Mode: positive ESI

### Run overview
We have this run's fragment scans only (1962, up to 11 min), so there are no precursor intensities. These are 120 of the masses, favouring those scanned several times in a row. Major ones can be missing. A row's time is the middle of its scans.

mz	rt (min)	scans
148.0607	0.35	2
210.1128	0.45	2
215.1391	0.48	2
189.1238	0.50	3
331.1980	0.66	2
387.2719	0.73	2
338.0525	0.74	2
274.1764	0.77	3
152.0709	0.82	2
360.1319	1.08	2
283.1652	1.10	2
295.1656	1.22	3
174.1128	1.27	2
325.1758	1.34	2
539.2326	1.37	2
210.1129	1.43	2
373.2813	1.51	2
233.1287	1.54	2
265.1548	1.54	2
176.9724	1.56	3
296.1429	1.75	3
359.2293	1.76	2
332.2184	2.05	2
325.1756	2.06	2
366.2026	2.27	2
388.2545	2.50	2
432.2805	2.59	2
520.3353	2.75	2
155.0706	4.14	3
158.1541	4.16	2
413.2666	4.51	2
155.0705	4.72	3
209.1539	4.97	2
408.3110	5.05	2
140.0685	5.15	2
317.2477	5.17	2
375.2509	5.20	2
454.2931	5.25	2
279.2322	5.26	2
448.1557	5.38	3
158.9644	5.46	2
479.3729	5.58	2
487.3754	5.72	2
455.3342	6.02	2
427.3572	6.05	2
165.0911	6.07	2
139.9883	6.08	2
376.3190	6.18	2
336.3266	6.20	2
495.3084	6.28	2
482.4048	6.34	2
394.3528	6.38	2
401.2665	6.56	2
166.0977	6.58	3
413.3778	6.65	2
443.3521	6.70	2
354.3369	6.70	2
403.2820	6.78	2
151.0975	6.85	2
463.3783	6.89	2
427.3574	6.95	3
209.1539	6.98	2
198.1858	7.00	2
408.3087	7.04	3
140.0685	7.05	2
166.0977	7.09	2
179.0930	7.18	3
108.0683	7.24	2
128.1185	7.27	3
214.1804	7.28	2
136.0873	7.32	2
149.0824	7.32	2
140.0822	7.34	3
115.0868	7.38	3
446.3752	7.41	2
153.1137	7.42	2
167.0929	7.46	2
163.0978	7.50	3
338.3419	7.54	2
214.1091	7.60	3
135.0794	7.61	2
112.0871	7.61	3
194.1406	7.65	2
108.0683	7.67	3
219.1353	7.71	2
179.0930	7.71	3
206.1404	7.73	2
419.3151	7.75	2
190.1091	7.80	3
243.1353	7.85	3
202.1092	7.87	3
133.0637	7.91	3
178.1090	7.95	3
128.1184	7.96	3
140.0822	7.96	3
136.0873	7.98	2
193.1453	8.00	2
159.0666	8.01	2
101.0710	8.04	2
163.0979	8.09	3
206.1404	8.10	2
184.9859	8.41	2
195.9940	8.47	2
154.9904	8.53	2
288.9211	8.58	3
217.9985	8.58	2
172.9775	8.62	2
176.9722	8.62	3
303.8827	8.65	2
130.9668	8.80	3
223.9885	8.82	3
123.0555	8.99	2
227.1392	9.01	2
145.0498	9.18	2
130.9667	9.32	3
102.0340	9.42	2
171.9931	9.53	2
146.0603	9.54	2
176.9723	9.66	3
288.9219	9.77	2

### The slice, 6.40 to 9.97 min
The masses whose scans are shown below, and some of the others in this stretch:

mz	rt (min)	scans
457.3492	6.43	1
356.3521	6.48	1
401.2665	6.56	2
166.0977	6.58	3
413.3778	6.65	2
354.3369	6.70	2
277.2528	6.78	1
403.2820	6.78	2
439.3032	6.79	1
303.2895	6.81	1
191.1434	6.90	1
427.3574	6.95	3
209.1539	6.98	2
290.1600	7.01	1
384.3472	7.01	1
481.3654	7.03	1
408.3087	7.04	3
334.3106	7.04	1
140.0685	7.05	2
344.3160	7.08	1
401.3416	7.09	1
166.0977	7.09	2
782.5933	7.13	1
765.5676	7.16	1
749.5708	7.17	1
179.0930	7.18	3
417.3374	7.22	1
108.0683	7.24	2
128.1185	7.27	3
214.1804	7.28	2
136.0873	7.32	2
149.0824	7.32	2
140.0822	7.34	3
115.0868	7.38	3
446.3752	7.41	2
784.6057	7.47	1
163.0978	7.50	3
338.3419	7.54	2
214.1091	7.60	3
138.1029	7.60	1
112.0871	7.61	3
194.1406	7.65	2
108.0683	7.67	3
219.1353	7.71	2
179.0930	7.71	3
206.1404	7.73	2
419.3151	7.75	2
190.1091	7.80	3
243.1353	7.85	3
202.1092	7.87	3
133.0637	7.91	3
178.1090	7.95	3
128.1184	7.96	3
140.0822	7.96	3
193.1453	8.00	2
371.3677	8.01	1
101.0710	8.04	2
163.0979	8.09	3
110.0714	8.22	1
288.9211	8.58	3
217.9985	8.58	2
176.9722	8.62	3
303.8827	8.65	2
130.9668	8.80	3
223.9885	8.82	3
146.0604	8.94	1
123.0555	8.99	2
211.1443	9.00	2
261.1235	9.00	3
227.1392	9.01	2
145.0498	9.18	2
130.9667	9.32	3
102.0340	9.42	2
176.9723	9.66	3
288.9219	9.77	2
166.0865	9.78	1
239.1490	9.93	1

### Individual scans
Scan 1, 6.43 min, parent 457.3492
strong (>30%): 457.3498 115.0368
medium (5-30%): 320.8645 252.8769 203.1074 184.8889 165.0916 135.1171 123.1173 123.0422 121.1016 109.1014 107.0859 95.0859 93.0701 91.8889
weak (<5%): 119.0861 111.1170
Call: Low-mass fragments fit 165.0916 C10H13O2+, 135.1171 C10H15+, 123.1173 C9H15+, 121.1016 C9H13+, 119.0861 C9H11+, 111.1170 C8H15+, 109.1014 C8H13+, 107.0859 C8H11+, 95.0859 C7H11+, 93.0701 C7H9+.

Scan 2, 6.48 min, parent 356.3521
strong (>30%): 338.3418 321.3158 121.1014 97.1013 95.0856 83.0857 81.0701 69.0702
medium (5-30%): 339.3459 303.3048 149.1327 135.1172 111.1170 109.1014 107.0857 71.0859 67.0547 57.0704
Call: Likely formula C22H45NO2 ([M+H]+, ion C22H46NO2+). Likely class: Fatty Acyls.
Peak assignments:
  m/z 338.3418 C22H44NO+ (H2O lost)
  m/z 321.3158 C22H41O+ (H2O + NH3 lost)
  m/z 303.3048 C22H39+ (2 H2O + NH3 lost)
  m/z 149.1327 C11H17+
  m/z 135.1172 C10H15+
  m/z 121.1014 C9H13+
  m/z 111.1170 C8H15+
  m/z 109.1014 C8H13+
  m/z 107.0857 C8H11+
  m/z 97.1013 C7H13+
  m/z 95.0856 C7H11+
  m/z 83.0857 C6H11+
  m/z 81.0701 C6H9+
  m/z 71.0859 C5H11+
  m/z 69.0702 C5H9+
  m/z 67.0547 C5H7+
  m/z 57.0704 C4H9+

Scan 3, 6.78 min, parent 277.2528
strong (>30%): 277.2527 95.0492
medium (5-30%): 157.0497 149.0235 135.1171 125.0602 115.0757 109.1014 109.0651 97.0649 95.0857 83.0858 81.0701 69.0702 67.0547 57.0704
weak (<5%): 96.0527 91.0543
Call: The ion is C19H33O+.
Peak assignments:
  m/z 277.2527 C19H33O+ precursor
  m/z 135.1171 C10H15+
  m/z 109.1014 C8H13+
  m/z 109.0651 C7H9O+
  m/z 97.0649 C6H9O+
  m/z 95.0857 C7H11+
  m/z 95.0492 C6H7O+
  m/z 91.0543 C7H7+
  m/z 83.0858 C6H11+
  m/z 81.0701 C6H9+
  m/z 69.0702 C5H9+
  m/z 67.0547 C5H7+
  m/z 57.0704 C4H9+
Possible structures (probability):
  0.08 1-(furan-2-yl)pentadecan-1-ol, CCCCCCCCCCCCCCC(O)c1ccco1 as [M+H-H2O]+
  0.06 2-[(E)-pentadec-1-enyl]furan, CCCCCCCCCCCCCC=Cc1ccco1 as [M+H]+
  0.86 other

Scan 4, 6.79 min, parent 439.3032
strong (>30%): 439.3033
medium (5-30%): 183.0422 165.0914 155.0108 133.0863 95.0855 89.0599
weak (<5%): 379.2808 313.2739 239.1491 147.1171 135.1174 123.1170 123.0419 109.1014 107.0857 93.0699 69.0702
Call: Low-mass fragments fit 165.0914 C10H13O2+, 147.1171 C11H15+, 135.1174 C10H15+, 133.0863 C6H13O3+, 123.1170 C9H15+, 109.1014 C8H13+, 107.0857 C8H11+, 95.0855 C7H11+, 93.0699 C7H9+, 89.0599 C4H9O2+, 69.0702 C5H9+. Commonly read as 133.0863 (polyethylene glycol unit), 89.0599 (polyethylene glycol unit), though other structures fit. Formula candidates: C23H44NaO6+ 0.10.

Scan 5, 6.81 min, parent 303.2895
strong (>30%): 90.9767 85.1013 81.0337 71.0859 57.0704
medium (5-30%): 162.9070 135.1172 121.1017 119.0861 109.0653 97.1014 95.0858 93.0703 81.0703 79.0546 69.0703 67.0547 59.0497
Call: Likely formula C18H38O3 ([M+H]+, ion C18H39O3+).
Peak assignments:
  m/z 135.1172 C10H15+
  m/z 121.1017 C9H13+
  m/z 97.1014 C7H13+
  m/z 95.0858 C7H11+
  m/z 93.0703 C7H9+
  m/z 85.1013 C6H13+
  m/z 81.0703 C6H9+
  m/z 79.0546 C6H7+
  m/z 71.0859 C5H11+
  m/z 69.0703 C5H9+
  m/z 67.0547 C5H7+
  m/z 59.0497 C3H7O+
  m/z 57.0704 C4H9+

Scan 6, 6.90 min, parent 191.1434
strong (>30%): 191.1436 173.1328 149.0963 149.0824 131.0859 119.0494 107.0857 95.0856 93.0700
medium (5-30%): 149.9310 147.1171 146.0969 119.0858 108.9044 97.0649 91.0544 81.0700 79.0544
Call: The ion is C13H19O+.
Peak assignments:
  m/z 191.1436 C13H19O+ precursor
  m/z 173.1328 C13H17+ (H2O lost)
  m/z 149.0963 C10H13O+ (C3H6 lost)
  m/z 147.1171 C11H15+ (C2H4O lost)
  m/z 131.0859 C10H11+ (C3H8O lost)
  m/z 119.0858 C9H11+ (C4H8O lost)
  m/z 119.0494 C8H7O+ (C5H12 lost)
  m/z 107.0857 C8H11+ (C5H8O lost)
  m/z 97.0649 C6H9O+ (C7H10 lost)
  m/z 95.0856 C7H11+ (C6H8O lost)
  m/z 93.0700 C7H9+ (C6H10O lost)
  m/z 91.0544 C7H7+
  m/z 81.0700 C6H9+
  m/z 79.0544 C6H7+

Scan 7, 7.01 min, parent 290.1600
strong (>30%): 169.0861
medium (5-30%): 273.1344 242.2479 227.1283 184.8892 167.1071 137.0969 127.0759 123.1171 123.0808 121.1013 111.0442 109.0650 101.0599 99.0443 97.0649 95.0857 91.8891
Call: The ion is C13H24NO6+.
Peak assignments:
  m/z 273.1344 C13H21O6+ (NH3 lost)
  m/z 227.1283 C12H19O4+ (CH5NO2 lost)
  m/z 169.0861 C9H13O3+
  m/z 167.1071 C10H15O2+
  m/z 137.0969 C9H13O+
  m/z 127.0759 C7H11O2+
  m/z 123.1171 C9H15+
  m/z 123.0808 C8H11O+
  m/z 121.1013 C9H13+
  m/z 111.0442 C6H7O2+
  m/z 109.0650 C7H9O+
  m/z 101.0599 C5H9O2+
  m/z 99.0443 C5H7O2+
  m/z 97.0649 C6H9O+
  m/z 95.0857 C7H11+

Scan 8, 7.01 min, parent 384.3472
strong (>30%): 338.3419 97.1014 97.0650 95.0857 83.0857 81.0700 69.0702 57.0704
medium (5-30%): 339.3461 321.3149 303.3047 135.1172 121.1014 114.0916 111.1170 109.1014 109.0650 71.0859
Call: Likely formula C23H45NO3 ([M+H]+, ion C23H46NO3+).
Peak assignments:
  m/z 338.3419 C22H44NO+ (CH2O2 lost)
  m/z 321.3149 C22H41O+ (CH5NO2 lost)
  m/z 303.3047 C22H39+
  m/z 135.1172 C10H15+
  m/z 121.1014 C9H13+
  m/z 114.0916 C6H12NO+
  m/z 111.1170 C8H15+
  m/z 109.1014 C8H13+
  m/z 109.0650 C7H9O+
  m/z 97.1014 C7H13+
  m/z 97.0650 C6H9O+
  m/z 95.0857 C7H11+
  m/z 83.0857 C6H11+
  m/z 81.0700 C6H9+
  m/z 71.0859 C5H11+
  m/z 69.0702 C5H9+
  m/z 57.0704 C4H9+

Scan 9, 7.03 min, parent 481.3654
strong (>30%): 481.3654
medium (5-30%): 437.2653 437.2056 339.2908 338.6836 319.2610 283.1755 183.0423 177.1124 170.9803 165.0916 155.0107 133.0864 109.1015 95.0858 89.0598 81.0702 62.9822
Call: The ion is C30H50NaO3+. This ion alone may not settle the call.
Peak assignments:
  m/z 481.3654 C30H50NaO3+ precursor
  m/z 339.2908 C21H39O3+
  m/z 319.2610 C19H36NaO2+
  m/z 183.0423 C10H8NaO2+
  m/z 165.0916 C10H13O2+
  m/z 109.1015 C8H13+
  m/z 95.0858 C7H11+
  m/z 81.0702 C6H9+

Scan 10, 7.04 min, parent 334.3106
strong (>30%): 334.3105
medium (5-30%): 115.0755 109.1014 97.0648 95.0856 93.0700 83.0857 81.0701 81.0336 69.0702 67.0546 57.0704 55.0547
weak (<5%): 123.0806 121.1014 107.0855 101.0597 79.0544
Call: The ion is C22H40NO+. Likely class: Fatty Acyls.
Peak assignments:
  m/z 334.3105 C22H40NO+ precursor
  m/z 123.0806 C8H11O+
  m/z 121.1014 C9H13+
  m/z 109.1014 C8H13+
  m/z 107.0855 C8H11+
  m/z 97.0648 C6H9O+
  m/z 95.0856 C7H11+
  m/z 93.0700 C7H9+
  m/z 83.0857 C6H11+
  m/z 81.0701 C6H9+
  m/z 81.0336 C5H5O+
  m/z 79.0544 C6H7+
  m/z 69.0702 C5H9+
  m/z 67.0546 C5H7+
  m/z 57.0704 C4H9+
  m/z 55.0547 C4H7+

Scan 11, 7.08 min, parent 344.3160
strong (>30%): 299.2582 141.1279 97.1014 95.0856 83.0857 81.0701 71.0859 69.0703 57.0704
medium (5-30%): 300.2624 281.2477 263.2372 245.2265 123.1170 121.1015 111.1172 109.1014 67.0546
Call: The ion is C20H42NO3+.
Peak assignments:
  m/z 299.2582 C18H35O3+ (C2H7N lost)
  m/z 281.2477 C18H33O2+
  m/z 263.2372 C18H31O+
  m/z 245.2265 C18H29+
  m/z 141.1279 C9H17O+
  m/z 123.1170 C9H15+
  m/z 121.1015 C9H13+
  m/z 111.1172 C8H15+
  m/z 109.1014 C8H13+
  m/z 97.1014 C7H13+
  m/z 95.0856 C7H11+
  m/z 83.0857 C6H11+
  m/z 81.0701 C6H9+
  m/z 71.0859 C5H11+
  m/z 69.0703 C5H9+
  m/z 67.0546 C5H7+
  m/z 57.0704 C4H9+

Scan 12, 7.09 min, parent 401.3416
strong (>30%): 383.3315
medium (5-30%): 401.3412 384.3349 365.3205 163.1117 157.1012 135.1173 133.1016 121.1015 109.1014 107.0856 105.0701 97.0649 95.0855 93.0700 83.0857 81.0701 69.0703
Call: The ion is C27H45O2+.
Peak assignments:
  m/z 401.3412 C27H45O2+ precursor
  m/z 383.3315 C27H43O+ (H2O lost)
  m/z 365.3205 C27H41+ (2 H2O lost)
  m/z 163.1117 C11H15O+
  m/z 157.1012 C12H13+
  m/z 135.1173 C10H15+
  m/z 133.1016 C10H13+
  m/z 121.1015 C9H13+
  m/z 109.1014 C8H13+
  m/z 107.0856 C8H11+
  m/z 105.0701 C8H9+
  m/z 97.0649 C6H9O+
  m/z 95.0855 C7H11+
  m/z 93.0700 C7H9+
  m/z 83.0857 C6H11+
  m/z 81.0701 C6H9+
  m/z 69.0703 C5H9+

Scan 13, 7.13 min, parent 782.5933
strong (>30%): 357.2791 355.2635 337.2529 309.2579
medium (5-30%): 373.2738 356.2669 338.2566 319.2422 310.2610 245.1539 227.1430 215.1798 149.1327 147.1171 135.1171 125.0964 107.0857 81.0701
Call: Likely formula C48H76O7 ([M+NH4]+, ion C48H80NO7+).
Peak assignments:
  m/z 373.2738 C24H37O3+
  m/z 357.2791 C24H37O2+
  m/z 355.2635 C24H35O2+
  m/z 337.2529 C24H33O+
  m/z 319.2422 C24H31+
  m/z 309.2579 C23H33+
  m/z 245.1539 C16H21O2+
  m/z 227.1430 C16H19O+
  m/z 215.1798 C16H23+
  m/z 149.1327 C11H17+
  m/z 147.1171 C11H15+
  m/z 135.1171 C10H15+
  m/z 125.0964 C8H13O+
  m/z 107.0857 C8H11+
  m/z 81.0701 C6H9+
Possible structures for C48H76O7 [M+NH4]+ (probability):
  0.35 CC(CCC(=O)OC1CCC2(C)C(CCC3C2CC(O)C2(C)C(C(C)CCC(=O)O)CCC32)C1)C1CCC2C3CCC4CC(O)CCC4(C)C3CC(=O)C12C
  0.06 CC(CCC(=O)OC1CCC2(C)C(C1)CC(O)C1C2CCC2(C)C(C(C)CCC(=O)O)CCC12)C1CCC2C3C(=O)CC4CC(O)CCC4(C)C3CCC12C
  0.59 other

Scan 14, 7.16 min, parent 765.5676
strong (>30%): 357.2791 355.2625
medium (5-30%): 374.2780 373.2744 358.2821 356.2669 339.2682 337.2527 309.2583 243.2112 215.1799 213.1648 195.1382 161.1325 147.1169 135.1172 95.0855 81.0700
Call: Comes out with scan 13, and together they fit one molecule, C48H76O7, as [M+NH4]+ there and [M+H]+ here. [M+H]+ of C48H76O7; a weak lead is CC(CCC(=O)OC1CCC2(C)C(C1)CC(O)C1C2CCC2(C)C(C(C)CCC(=O)O)CCC12)C1CCC2C3C(=O)CC4CC(O)CCC4(C)C3CCC12C or something close to it. Likely class: Steroids and steroid derivatives.
Peak assignments:
  m/z 373.2744 C24H37O3+
  m/z 357.2791 C24H37O2+
  m/z 339.2682 C24H35O+
  m/z 337.2527 C24H33O+
  m/z 309.2583 C23H33+
  m/z 243.2112 C18H27+
  m/z 215.1799 C16H23+
  m/z 213.1648 C16H21+
  m/z 195.1382 C12H19O2+
  m/z 161.1325 C12H17+
  m/z 147.1169 C11H15+
  m/z 135.1172 C10H15+
  m/z 95.0855 C7H11+
  m/z 81.0700 C6H9+
Possible structures (probability):
  0.28 CC(CCC(=O)OC1CCC2(C)C(C1)CC(O)C1C2CCC2(C)C(C(C)CCC(=O)O)CCC12)C1CCC2C3C(=O)CC4CC(O)CCC4(C)C3CCC12C as [M+H]+
  0.09 CC(CCC(=O)O)C1CCC2C3C(O)CC4CC(OC(=O)CCC(C)C5CCC6C7C(O)CC8CC(O)CCC8(C)C7CC(O)C56C)CCC4(C)C3CCC12C as [M+H-H2O]+
  0.05 CC(CCC(=O)OC1CCC2(C)C(CCC3C2CC(O)C2(C)C(C(C)CCC(=O)O)CCC32)C1)C1CCC2C3CCC4CC(O)CCC4(C)C3CC(=O)C12C as [M+H]+
  0.58 other

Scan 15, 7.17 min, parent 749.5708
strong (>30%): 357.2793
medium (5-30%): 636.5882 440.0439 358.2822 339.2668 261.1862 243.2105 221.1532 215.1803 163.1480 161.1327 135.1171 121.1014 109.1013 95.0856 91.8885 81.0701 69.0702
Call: Low-mass fragments fit 163.1480 C12H19+, 161.1327 C12H17+, 135.1171 C10H15+, 121.1014 C9H13+, 109.1013 C8H13+, 95.0856 C7H11+, 81.0701 C6H9+, 69.0702 C5H9+.

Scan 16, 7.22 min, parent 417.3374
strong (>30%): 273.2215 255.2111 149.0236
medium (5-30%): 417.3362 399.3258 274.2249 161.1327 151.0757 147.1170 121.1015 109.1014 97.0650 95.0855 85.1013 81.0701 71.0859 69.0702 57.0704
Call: The ion is C27H45O3+.
Peak assignments:
  m/z 417.3362 C27H45O3+ precursor
  m/z 399.3258 C27H43O2+ (H2O lost)
  m/z 273.2215 C19H29O+
  m/z 255.2111 C19H27+
  m/z 161.1327 C12H17+
  m/z 151.0757 C9H11O2+
  m/z 149.0236 C8H5O3+
  m/z 147.1170 C11H15+
  m/z 121.1015 C9H13+
  m/z 109.1014 C8H13+
  m/z 97.0650 C6H9O+
  m/z 95.0855 C7H11+
  m/z 85.1013 C6H13+
  m/z 81.0701 C6H9+
  m/z 71.0859 C5H11+
  m/z 69.0702 C5H9+
  m/z 57.0704 C4H9+

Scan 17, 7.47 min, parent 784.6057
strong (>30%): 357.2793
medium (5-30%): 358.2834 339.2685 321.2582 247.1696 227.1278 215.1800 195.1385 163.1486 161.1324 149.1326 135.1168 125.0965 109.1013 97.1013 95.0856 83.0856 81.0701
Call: Tentative composition C48H82NO7+.
Peak assignments:
  m/z 357.2793 C24H37O2+
  m/z 339.2685 C24H35O+
  m/z 321.2582 C24H33+
  m/z 247.1696 C16H23O2+
  m/z 227.1278 C12H19O4+
  m/z 215.1800 C16H23+
  m/z 195.1385 C12H19O2+
  m/z 163.1486 C12H19+
  m/z 161.1324 C12H17+
  m/z 149.1326 C11H17+
  m/z 135.1168 C10H15+
  m/z 125.0965 C8H13O+
  m/z 109.1013 C8H13+
  m/z 97.1013 C7H13+
  m/z 95.0856 C7H11+
  m/z 83.0856 C6H11+
  m/z 81.0701 C6H9+
Possible structures for C48H78O7 [M+NH4]+ (probability):
  0.15 CC(CCC(=O)O)C1CCC2C3C(O)CC4CC(OC(=O)CCC(C)C5CCC6C7CCC8CC(O)CCC8(C)C7CC(O)C56C)CCC4(C)C3CCC12C
  0.12 CC(CCC(=O)OC1CCC2(C)C(C1)CC(O)C1C2CCC2(C)C(C(C)CCC(=O)O)CCC12)C1CCC2C3C(O)CC4CC(O)CCC4(C)C3CCC12C
  0.03 CC(CCC(=O)OC(=O)CCC(C)C1CCC2C3C(O)CC4CC(O)CCC4(C)C3CCC12C)C1CCC2C3C(O)CC4CC(O)CCC4(C)C3CCC12C
  0.70 other

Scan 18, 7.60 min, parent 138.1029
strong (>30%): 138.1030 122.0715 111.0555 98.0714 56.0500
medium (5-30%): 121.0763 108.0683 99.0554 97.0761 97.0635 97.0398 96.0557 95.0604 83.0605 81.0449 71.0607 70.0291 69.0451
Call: The ion is C7H12N3+.
Peak assignments:
  m/z 138.1030 C7H12N3+ precursor
  m/z 122.0715 C6H8N3+ (CH4 lost)
  m/z 121.0763 C7H9N2+ (NH3 lost)
  m/z 98.0714 C4H8N3+ (C3H4 lost)
  m/z 97.0761 C5H9N2+ (C2H3N lost)
  m/z 96.0557 C4H6N3+ (C3H6 lost)
  m/z 95.0604 C5H7N2+ (C2H5N lost)
  m/z 83.0605 C4H7N2+ (C3H5N lost)
  m/z 81.0449 C4H5N2+ (C3H7N lost)
  m/z 71.0607 C3H7N2+ (C4H5N lost)
  m/z 69.0451 C3H5N2+ (C4H7N lost)
  m/z 56.0500 C3H6N+ (C4H6N2 lost)

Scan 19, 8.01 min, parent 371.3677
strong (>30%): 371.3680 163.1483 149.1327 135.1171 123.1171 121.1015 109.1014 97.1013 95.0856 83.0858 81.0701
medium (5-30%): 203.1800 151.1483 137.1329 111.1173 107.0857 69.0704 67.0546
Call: The ion is C27H47+. Likely class: Steroids and steroid derivatives.
Peak assignments:
  m/z 371.3680 C27H47+ precursor
  m/z 203.1800 C15H23+
  m/z 163.1483 C12H19+
  m/z 151.1483 C11H19+
  m/z 149.1327 C11H17+
  m/z 137.1329 C10H17+
  m/z 135.1171 C10H15+
  m/z 123.1171 C9H15+
  m/z 121.1015 C9H13+
  m/z 111.1173 C8H15+
  m/z 109.1014 C8H13+
  m/z 107.0857 C8H11+
  m/z 97.1013 C7H13+
  m/z 95.0856 C7H11+
  m/z 83.0858 C6H11+
  m/z 81.0701 C6H9+
  m/z 69.0704 C5H9+
  m/z 67.0546 C5H7+

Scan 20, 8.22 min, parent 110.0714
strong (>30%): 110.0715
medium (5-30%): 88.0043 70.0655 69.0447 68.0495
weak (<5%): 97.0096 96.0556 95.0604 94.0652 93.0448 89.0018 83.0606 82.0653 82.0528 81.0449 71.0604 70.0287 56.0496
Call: The ion is C5H8N3+.
Peak assignments:
  m/z 110.0715 C5H8N3+ precursor
  m/z 96.0556 C4H6N3+ (CH2 lost)
  m/z 93.0448 C5H5N2+ (NH3 lost)
  m/z 83.0606 C4H7N2+ (HCN lost)
  m/z 81.0449 C4H5N2+ (CH3N lost)
  m/z 71.0604 C3H7N2+ (C2HN lost)
  m/z 70.0655 C4H8N+ (CN2 lost)
  m/z 69.0447 C3H5N2+ (C2H3N lost)
  m/z 68.0495 C4H6N+ (CH2N2 lost)
  m/z 56.0496 C3H6N+ (C2H2N2 lost)

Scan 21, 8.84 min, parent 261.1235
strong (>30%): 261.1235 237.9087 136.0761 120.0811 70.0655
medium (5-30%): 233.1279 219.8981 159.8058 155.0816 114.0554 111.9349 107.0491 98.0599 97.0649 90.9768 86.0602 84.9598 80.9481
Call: [M+H]+ of C14H16N2O3: cyclo(tyrosyl-prolyl), O=C1NC(Cc2ccc(O)cc2)C(=O)N2CCCC12, or an isomer much like it. Likely class: Carboxylic acids and derivatives.
Peak assignments:
  m/z 261.1235 C14H17N2O3+ precursor
  m/z 233.1279 C13H17N2O2+ (CO lost)
  m/z 155.0816 C7H11N2O2+
  m/z 136.0761 C8H10NO+
  m/z 120.0811 C8H10N+
  m/z 114.0554 C5H8NO2+
  m/z 107.0491 C7H7O+
  m/z 98.0599 C5H8NO+
  m/z 97.0649 C6H9O+
  m/z 86.0602 C4H8NO+
  m/z 70.0655 C4H8N+
Possible structures for C14H16N2O3 [M+H]+ (probability):
  0.41 cyclo(tyrosyl-prolyl), O=C1NC(Cc2ccc(O)cc2)C(=O)N2CCCC12
  0.08 cyclo(Phe-4-Hyp), O=C1C(Cc2ccccc2)N=C(O)C2CC(O)CN12
  0.07 cyclo(-L-Phe-D-6-Hyp), O=C1C(Cc2ccccc2)N=C(O)C2(O)CCCN12
  0.06 O=C1NC2CCCN(C2=O)C1Cc1ccc(O)cc1
  0.38 other

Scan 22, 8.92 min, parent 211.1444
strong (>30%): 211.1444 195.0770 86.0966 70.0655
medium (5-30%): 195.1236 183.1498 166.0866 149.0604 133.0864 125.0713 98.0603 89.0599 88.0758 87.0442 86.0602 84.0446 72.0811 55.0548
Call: Tentative composition C11H19N2O2+. Likely class: Carboxylic acids and derivatives.
Peak assignments:
  m/z 211.1444 C11H19N2O2+ precursor
  m/z 183.1498 C10H19N2O+ (CO lost)
  m/z 166.0866 C9H12NO2+ (C2H7N lost)
  m/z 125.0713 C6H9N2O+ (C5H10O lost)
  m/z 98.0603 C5H8NO+
  m/z 88.0758 C4H10NO+
  m/z 87.0442 C4H7O2+
  m/z 86.0966 C5H12N+
  m/z 86.0602 C4H8NO+
  m/z 84.0446 C4H6NO+
  m/z 72.0811 C4H10N+
  m/z 70.0655 C4H8N+
  m/z 55.0548 C4H7+
Possible structures for C11H18N2O2 [M+H]+ (probability):
  0.10 Cyclo(proline-leucine), CC(C)CC1NC(=O)C2CCCN2C1=O
  0.90 other

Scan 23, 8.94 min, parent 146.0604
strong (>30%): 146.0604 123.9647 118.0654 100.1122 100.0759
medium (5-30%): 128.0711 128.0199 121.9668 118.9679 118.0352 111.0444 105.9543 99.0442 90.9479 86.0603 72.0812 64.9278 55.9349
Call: Tentative composition C9H8NO+. A better scan would help confirm this. Some main peaks are unassigned, so the spectrum may be mixed.

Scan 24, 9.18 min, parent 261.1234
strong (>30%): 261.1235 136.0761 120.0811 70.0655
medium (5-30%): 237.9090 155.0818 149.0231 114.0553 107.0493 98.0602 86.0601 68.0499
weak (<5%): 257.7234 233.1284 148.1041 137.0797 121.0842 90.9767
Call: The ion is C14H17N2O3+. Likely class: Carboxylic acids and derivatives.
Peak assignments:
  m/z 261.1235 C14H17N2O3+ precursor
  m/z 233.1284 C13H17N2O2+ (CO lost)
  m/z 155.0818 C7H11N2O2+
  m/z 149.0231 C8H5O3+
  m/z 136.0761 C8H10NO+
  m/z 120.0811 C8H10N+
  m/z 114.0553 C5H8NO2+
  m/z 107.0493 C7H7O+
  m/z 98.0602 C5H8NO+
  m/z 86.0601 C4H8NO+
  m/z 70.0655 C4H8N+
  m/z 68.0499 C4H6N+

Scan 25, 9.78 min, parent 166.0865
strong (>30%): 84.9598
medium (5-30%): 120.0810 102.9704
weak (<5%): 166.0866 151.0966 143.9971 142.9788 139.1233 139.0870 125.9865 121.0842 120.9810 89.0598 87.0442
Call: The ion is C9H12NO2+. Some main peaks are unassigned, so the spectrum may be mixed.

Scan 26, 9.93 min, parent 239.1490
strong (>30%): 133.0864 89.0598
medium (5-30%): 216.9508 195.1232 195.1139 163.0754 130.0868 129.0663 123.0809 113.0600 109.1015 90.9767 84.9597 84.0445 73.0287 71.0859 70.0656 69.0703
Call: [M+H]+ of C10H22O6; a weak lead is pentaethylene glycol, OCCOCCOCCOCCOCCO or something close to it.
Peak assignments:
  m/z 195.1232 C8H19O5+ (C2H4O lost)
  m/z 133.0864 C6H13O3+
  m/z 123.0809 C8H11O+
  m/z 113.0600 C6H9O2+
  m/z 109.1015 C8H13+
  m/z 89.0598 C4H9O2+
  m/z 73.0287 C3H5O2+
  m/z 71.0859 C5H11+
  m/z 69.0703 C5H9+
Possible structures for C10H22O6 [M+H]+ (probability):
  0.43 pentaethylene glycol, OCCOCCOCCOCCOCCO
  0.57 other

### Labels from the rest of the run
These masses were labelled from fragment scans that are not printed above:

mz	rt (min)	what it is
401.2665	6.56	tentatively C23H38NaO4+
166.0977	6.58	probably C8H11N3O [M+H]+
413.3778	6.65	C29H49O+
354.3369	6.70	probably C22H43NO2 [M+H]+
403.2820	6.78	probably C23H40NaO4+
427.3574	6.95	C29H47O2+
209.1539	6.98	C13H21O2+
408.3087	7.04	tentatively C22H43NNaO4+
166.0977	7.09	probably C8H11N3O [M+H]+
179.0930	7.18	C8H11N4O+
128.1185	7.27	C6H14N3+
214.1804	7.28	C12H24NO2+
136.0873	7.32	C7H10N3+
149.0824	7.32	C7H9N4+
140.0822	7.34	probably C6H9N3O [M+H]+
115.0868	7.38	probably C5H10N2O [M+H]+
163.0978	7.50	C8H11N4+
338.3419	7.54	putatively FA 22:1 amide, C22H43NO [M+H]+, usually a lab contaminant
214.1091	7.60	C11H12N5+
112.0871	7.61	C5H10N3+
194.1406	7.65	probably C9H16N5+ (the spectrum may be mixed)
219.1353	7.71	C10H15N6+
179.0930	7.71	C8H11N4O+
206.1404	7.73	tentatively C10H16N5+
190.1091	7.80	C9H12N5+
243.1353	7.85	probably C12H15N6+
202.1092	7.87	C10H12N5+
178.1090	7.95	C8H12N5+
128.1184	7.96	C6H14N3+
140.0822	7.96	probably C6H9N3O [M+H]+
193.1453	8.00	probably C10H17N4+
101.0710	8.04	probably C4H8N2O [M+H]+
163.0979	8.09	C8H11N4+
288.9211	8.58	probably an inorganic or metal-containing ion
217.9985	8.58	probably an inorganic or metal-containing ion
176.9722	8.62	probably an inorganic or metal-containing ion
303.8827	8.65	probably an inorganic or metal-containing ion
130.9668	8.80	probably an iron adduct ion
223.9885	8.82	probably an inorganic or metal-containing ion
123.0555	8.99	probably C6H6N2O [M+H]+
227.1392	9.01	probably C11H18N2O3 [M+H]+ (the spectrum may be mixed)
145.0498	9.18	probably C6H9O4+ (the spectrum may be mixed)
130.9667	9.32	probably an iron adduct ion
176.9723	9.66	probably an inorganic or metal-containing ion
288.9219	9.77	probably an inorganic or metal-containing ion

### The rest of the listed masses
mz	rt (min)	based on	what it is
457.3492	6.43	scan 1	unassigned
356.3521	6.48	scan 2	probably C22H45NO2 [M+H]+
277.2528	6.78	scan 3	C19H33O+
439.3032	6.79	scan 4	unassigned
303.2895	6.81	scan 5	probably C18H38O3 [M+H]+
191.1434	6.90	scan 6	C13H19O+
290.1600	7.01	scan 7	C13H24NO6+
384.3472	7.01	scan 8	probably C23H45NO3 [M+H]+
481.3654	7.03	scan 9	probably C30H50NaO3+
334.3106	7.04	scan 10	C22H40NO+
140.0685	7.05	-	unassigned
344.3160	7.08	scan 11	C20H42NO3+
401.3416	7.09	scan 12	C27H45O2+
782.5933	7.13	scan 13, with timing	probably [M+NH4]+ of the molecule that gives 765.5676 (C48H76O7)
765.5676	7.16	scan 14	tentatively CC(CCC(=O)OC1CCC2(C)C(C1)CC(O)C1C2CCC2(C)C(C(C)CCC(=O)O)CCC12)C1CCC2C3C(=O)CC4CC(O)CCC4(C)C3CCC12C or an isomer, C48H76O7 [M+H]+
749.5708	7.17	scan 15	unassigned
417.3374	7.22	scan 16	C27H45O3+
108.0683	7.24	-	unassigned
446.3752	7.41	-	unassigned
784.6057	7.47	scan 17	tentatively C48H82NO7+
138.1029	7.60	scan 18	C7H12N3+
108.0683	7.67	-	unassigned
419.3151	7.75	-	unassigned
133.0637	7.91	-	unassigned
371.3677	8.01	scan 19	C27H47+
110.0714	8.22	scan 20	C5H8N3+
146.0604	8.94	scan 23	tentatively C9H8NO+ (the spectrum may be mixed)
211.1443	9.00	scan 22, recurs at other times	tentatively C11H19N2O2+ (perhaps background, or a peak's tail)
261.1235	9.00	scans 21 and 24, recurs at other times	cyclo(tyrosyl-prolyl) or an isomer, C14H16N2O3 [M+H]+ (perhaps background, or a peak's tail)
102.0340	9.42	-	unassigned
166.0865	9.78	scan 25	probably C9H12NO2+ (the spectrum may be mixed)
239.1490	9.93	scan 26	tentatively pentaethylene glycol or an isomer, C10H22O6 [M+H]+, usually a lab contaminant

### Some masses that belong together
- At 7.16 min, 2 masses probably come from one molecule, tentatively CC(CCC(=O)OC1CCC2(C)C(C1)CC(O)C1C2CCC2(C)C(C(C)CCC(=O)O)CCC12)C1CCC2C3C(=O)CC4CC(O)CCC4(C)C3CCC12C or an isomer (C48H76O7): 765.5676 [M+H]+ and 782.5933 [M+NH4]+.